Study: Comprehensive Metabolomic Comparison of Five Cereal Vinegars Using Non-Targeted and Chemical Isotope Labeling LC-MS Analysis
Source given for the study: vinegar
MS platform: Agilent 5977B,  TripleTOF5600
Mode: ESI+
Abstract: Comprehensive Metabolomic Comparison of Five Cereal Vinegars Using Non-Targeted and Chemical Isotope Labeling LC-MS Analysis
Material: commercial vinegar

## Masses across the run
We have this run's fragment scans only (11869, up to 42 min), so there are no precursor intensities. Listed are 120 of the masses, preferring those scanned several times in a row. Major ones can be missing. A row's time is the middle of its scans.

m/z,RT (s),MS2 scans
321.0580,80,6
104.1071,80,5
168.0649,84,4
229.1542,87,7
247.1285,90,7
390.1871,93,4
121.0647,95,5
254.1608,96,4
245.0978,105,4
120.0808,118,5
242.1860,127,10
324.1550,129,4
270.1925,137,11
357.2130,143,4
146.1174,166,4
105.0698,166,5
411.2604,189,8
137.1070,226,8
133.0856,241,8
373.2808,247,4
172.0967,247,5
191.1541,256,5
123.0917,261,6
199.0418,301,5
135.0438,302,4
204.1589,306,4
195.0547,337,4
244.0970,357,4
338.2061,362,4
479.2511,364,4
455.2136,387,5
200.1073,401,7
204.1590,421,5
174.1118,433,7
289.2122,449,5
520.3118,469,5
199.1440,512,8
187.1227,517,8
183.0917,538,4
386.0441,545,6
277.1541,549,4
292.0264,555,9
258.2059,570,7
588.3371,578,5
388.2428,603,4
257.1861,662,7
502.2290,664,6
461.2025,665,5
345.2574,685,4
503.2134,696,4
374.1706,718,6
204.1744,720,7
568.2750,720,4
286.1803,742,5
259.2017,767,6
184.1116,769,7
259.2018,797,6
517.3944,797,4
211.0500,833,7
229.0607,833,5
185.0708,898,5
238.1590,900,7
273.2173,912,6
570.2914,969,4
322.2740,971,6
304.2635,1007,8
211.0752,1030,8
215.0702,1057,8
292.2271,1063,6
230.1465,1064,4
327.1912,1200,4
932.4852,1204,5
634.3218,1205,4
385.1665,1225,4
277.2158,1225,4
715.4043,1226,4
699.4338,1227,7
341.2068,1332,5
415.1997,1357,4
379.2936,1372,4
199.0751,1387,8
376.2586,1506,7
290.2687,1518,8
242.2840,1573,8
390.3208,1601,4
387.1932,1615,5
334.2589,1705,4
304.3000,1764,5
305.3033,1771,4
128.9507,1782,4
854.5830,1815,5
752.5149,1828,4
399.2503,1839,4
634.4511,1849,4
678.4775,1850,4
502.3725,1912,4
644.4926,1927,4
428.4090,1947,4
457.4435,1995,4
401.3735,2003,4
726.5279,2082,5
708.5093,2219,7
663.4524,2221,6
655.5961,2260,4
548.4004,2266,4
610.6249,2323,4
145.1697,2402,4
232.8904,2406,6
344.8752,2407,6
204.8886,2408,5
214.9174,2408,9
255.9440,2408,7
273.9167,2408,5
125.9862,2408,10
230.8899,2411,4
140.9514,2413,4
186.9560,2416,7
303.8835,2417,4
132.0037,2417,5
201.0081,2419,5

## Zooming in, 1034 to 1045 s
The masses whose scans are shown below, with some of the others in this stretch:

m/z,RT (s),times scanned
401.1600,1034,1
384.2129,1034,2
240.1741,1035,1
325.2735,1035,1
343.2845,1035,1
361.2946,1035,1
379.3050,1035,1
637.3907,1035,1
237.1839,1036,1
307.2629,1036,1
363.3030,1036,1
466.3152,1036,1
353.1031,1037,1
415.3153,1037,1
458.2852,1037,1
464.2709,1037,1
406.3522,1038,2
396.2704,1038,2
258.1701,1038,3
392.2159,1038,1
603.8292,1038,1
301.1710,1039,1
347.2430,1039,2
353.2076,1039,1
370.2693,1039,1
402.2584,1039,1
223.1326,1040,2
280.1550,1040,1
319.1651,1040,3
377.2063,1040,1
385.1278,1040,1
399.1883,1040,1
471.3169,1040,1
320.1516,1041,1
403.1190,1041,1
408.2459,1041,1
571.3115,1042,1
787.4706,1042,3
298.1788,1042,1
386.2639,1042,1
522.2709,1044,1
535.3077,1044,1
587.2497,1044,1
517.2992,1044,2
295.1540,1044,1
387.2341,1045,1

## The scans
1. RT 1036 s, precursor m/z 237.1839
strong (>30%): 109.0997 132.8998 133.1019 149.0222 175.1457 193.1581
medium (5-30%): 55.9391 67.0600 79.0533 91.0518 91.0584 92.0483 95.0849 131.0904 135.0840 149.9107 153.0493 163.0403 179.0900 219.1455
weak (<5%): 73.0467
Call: C15H25O2+; most likely C15H24O2 as [M+H]+. No structure assigned. Some main peaks are unassigned, so the spectrum may be mixed.

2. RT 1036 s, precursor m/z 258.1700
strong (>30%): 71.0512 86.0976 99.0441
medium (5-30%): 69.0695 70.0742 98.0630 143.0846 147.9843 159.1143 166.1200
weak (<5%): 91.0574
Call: C13H24NO4+; most likely C13H23NO4 as [M+H]+. No structure assigned. Estimated probability 0.96. Likely class: Carboxylic acids and derivatives.
Possible structures for C13H23NO4 [M+H]+ (probability): 14% CCOC(=O)C(NC(=O)CCC(C)=O)C(C)CC (in silico); 86% other
Fragment ions: 69.0695: C5H9+ (loss of C8H15NO4); 86.0976: C5H12N+ (loss of C8H12O4); 99.0441: C5H7O2+ (loss of C8H17NO2); 143.0846: C11H11+

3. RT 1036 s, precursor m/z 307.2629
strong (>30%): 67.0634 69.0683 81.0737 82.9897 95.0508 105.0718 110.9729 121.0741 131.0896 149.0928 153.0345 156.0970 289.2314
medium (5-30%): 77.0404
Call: Tentative composition C20H35O2+. This ion alone may not settle the call.

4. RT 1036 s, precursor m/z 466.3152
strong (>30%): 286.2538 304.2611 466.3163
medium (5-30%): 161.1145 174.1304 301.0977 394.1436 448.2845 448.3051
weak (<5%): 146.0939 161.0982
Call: C26H44NO6+; most likely C26H43NO6 as [M+H]+. No structure assigned. Estimated probability 0.85.
Fragment ions: 286.2538: C20H32N+ (loss of C6H12O6); 448.3051: C26H42NO5+ (loss of H2O); 466.3163: precursor

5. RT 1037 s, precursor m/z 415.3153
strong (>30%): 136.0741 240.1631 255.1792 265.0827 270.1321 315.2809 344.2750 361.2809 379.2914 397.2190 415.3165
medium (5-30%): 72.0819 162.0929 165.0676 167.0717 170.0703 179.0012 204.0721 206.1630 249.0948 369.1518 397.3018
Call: Fragments with one fitting formula: 72.0819 C4H10N+. No confident formula. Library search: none.

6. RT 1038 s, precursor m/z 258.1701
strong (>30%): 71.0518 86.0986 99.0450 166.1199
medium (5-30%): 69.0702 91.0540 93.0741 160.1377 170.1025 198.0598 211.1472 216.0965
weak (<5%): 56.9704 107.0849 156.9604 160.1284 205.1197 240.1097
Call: Fragments with one fitting formula: 99.0450 C5H7O2+, 69.0702 C5H9+. No confident formula. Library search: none.

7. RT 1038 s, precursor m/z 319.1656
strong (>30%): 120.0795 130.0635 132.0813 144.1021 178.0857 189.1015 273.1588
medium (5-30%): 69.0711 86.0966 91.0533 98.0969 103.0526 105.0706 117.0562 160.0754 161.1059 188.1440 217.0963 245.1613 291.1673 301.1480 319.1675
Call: C17H23N2O4+; most likely C17H22N2O4 as [M+H]+. No structure assigned. Estimated probability 0.99.
Fragment ions: 69.0711: C5H9+; 86.0966: C5H12N+; 91.0533: C7H7+; 98.0969: C6H12N+; 105.0706: C8H9+; 132.0813: C9H10N+ (loss of C8H13NO4); 144.1021: C7H14NO2+ (loss of C10H9NO2); 160.0754: C10H10NO+ (loss of C7H13NO3); 178.0857: C10H12NO2+ (loss of C7H11NO2); 188.1440: C13H18N+ (loss of C4H5NO4); 189.1015: C11H13N2O+ (loss of C6H10O3); 217.0963: C12H13N2O2+ (loss of C5H10O2); 273.1588: C16H21N2O2+ (loss of CH2O2); 319.1675: precursor

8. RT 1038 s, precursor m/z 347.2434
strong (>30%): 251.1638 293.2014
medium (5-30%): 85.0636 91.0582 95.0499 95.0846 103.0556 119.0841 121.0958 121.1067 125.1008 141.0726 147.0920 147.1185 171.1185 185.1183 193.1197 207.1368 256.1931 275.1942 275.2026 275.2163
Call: Fragments with one fitting formula: 103.0556 C8H7+, 95.0499 C6H7O+. No confident formula. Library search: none.

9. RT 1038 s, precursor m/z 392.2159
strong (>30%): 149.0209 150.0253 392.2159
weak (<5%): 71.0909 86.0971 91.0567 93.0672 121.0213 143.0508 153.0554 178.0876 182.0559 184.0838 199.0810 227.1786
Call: Fragments with one fitting formula: 153.0554 C8H9O3+, 86.0971 C5H12N+. No confident formula. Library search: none.

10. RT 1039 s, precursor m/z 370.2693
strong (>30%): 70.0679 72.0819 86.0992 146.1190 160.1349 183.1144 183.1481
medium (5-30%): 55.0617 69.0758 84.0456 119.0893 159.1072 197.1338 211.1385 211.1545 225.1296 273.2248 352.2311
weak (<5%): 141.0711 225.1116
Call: Fragments with one fitting formula: 84.0456 C4H6NO+, 72.0819 C4H10N+. Commonly read as 84.0456 (glutamate or glutamine fragment), though other structures fit. No confident formula. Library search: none.

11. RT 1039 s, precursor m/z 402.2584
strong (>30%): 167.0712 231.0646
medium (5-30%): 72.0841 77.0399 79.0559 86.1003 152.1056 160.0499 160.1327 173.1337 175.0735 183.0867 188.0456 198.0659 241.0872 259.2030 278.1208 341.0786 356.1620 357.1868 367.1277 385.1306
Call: Fragments with one fitting formula: 173.1337 C13H17+, 77.0399 C6H5+. No confident formula. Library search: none.

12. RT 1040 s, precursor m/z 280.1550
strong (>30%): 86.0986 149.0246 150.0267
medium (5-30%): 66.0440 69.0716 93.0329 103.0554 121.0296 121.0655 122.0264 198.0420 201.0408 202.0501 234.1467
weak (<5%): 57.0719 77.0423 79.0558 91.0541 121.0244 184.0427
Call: Tentative composition C15H22NO4+.

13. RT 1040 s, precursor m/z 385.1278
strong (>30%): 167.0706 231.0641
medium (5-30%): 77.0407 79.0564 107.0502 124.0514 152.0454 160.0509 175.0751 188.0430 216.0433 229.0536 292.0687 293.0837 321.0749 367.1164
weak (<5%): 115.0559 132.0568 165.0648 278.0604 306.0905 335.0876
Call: The ion is C21H21O7+. Estimated probability 1.00.
Fragment ions: 107.0502: C7H7O+; 167.0706: C9H11O3+; 175.0751: C11H11O2+; 231.0641: C13H11O4+ (loss of C8H10O3); 321.0749: C19H13O5+; 367.1164: C21H19O6+ (loss of H2O)

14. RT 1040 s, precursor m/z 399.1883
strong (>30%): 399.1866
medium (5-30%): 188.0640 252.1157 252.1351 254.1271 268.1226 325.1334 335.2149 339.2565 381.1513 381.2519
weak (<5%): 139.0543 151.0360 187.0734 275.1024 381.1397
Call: C20H28N2NaO5+; most likely C20H28N2O5 as [M+Na]+. No structure assigned. This ion alone may not settle the call. Estimated probability 0.80.
Fragment ions: 139.0543: C11H7+; 187.0734: C10H12NaO2+; 252.1351: C15H19NNaO+ (loss of C5H9NO4); 399.1866: precursor

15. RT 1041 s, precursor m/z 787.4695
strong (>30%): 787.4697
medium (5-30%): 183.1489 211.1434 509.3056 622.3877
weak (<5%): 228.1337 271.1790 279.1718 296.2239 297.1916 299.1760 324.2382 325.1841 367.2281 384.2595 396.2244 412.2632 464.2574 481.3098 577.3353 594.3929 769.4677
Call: C39H63N8O9+; most likely C39H62N8O9 as [M+H]+. No structure assigned. Estimated probability 0.95.
Fragment ions: 183.1489: C10H19N2O+; 211.1434: C11H19N2O2+; 228.1337: C10H18N3O3+; 279.1718: C15H23N2O3+; 296.2239: C17H30NO3+; 299.1760: C18H23N2O2+; 787.4697: precursor

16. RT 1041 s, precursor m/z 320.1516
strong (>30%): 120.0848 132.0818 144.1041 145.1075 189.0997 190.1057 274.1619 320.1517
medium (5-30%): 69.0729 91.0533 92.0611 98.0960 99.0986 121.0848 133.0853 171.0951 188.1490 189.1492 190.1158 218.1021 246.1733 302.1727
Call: Fragments with one fitting formula: 145.1075 C5H13N4O+, 132.0818 C9H10N+, 121.0848 C5H13O3+, 98.0960 C6H12N+. No confident formula. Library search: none.

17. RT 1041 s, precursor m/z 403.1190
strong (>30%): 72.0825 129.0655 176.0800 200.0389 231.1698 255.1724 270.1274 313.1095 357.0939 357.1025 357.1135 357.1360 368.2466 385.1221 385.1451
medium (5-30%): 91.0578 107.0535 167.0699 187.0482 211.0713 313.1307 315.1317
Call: Mass differences fit CH2O2 to 357.1135, C8H13NO5 to 200.0389. No confident formula. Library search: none.

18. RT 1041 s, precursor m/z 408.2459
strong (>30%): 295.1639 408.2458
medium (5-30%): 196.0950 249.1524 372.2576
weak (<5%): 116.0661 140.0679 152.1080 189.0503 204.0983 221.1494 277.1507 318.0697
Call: C19H35N3NaO5+; most likely C19H35N3O5 as [M+Na]+. No structure assigned. Estimated probability 0.97.
Fragment ions: 152.1080: C9H14NO+; 189.0503: C6H9N2O5+; 196.0950: C8H15NNaO3+; 221.1494: C9H21N2O4+ (loss of C10H14NNaO); 408.2458: precursor

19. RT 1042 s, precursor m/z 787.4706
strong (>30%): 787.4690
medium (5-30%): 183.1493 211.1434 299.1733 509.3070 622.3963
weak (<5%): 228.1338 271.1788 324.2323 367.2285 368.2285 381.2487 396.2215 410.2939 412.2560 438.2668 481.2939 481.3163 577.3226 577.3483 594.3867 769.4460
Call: C39H63N8O9+; most likely C39H62N8O9 as [M+H]+. No structure assigned. Estimated probability 0.93.
Fragment ions: 183.1493: C10H19N2O+; 211.1434: C11H19N2O2+; 228.1338: C10H18N3O3+; 324.2323: C22H30NO+; 410.2939: C24H36N5O+; 577.3226: C29H45N4O8+; 787.4690: precursor

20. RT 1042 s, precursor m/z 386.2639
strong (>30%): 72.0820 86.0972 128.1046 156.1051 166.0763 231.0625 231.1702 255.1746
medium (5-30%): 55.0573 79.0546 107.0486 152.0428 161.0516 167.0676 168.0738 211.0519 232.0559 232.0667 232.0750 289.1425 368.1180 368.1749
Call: Tentative composition C19H36N3O5+. Estimated probability 0.79.
Fragment ions: 72.0820: C4H10N+; 79.0546: C6H7+; 86.0972: C5H12N+; 107.0486: C7H7O+; 167.0676: C4H11N2O5+; 231.1702: C11H23N2O3+ (loss of C8H13NO2); 255.1746: C18H23O+

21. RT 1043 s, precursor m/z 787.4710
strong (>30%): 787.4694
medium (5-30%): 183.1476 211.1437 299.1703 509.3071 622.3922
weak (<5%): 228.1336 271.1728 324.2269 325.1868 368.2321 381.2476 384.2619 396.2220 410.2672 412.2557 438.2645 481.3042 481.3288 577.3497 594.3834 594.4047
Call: C39H63N8O9+; most likely C39H62N8O9 as [M+H]+. No structure assigned. Estimated probability 0.94.
Fragment ions: 211.1437: C11H19N2O2+; 228.1336: C10H18N3O3+; 271.1728: C7H23N6O5+; 787.4694: precursor

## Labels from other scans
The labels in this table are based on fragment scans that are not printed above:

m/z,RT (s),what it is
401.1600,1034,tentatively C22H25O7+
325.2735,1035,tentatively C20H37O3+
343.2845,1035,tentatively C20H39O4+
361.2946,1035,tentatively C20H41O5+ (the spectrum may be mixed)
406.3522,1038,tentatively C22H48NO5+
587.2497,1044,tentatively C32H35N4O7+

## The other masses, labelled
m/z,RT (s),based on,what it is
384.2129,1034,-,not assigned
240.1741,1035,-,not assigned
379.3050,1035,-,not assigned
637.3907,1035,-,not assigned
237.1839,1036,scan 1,probably C15H24O2 [M+H]+ (the spectrum may be mixed)
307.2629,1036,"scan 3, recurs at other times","tentatively C20H35O2+ (perhaps background, or a peak's tail)"
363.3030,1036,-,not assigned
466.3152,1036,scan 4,probably C26H43NO6 [M+H]+
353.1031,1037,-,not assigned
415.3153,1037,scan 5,not assigned
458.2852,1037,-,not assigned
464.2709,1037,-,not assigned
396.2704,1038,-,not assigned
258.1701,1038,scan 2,probably C13H23NO4 [M+H]+
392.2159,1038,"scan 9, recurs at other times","not assigned (perhaps background, or a peak's tail)"
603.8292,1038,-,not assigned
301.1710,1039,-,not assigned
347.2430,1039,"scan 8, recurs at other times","not assigned (perhaps background, or a peak's tail)"
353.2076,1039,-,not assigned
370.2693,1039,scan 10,not assigned
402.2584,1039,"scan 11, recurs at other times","not assigned (perhaps background, or a peak's tail)"
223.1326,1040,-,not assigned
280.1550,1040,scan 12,tentatively C15H22NO4+
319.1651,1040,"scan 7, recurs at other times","probably C17H22N2O4 [M+H]+ (perhaps background, or a peak's tail)"
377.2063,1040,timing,probably [M+H]+ of the molecule that gives 399.1883 (C20H28N2O5)
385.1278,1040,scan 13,C21H21O7+
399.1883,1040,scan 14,probably C20H28N2O5 [M+Na]+
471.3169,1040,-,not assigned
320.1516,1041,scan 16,not assigned
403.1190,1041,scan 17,not assigned
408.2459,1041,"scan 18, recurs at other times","probably C19H35N3O5 [M+Na]+ (perhaps background, or a peak's tail)"
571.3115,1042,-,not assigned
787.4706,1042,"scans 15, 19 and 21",probably C39H62N8O9 [M+H]+
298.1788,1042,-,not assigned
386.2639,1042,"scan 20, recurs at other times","tentatively C19H36N3O5+ (perhaps background, or a peak's tail)"
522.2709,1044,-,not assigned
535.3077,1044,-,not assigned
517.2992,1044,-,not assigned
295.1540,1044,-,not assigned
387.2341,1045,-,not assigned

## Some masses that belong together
- At 1040 s, 2 masses probably come from one molecule, C20H28N2O5: 399.1883 [M+Na]+ and 377.2063 [M+H]+.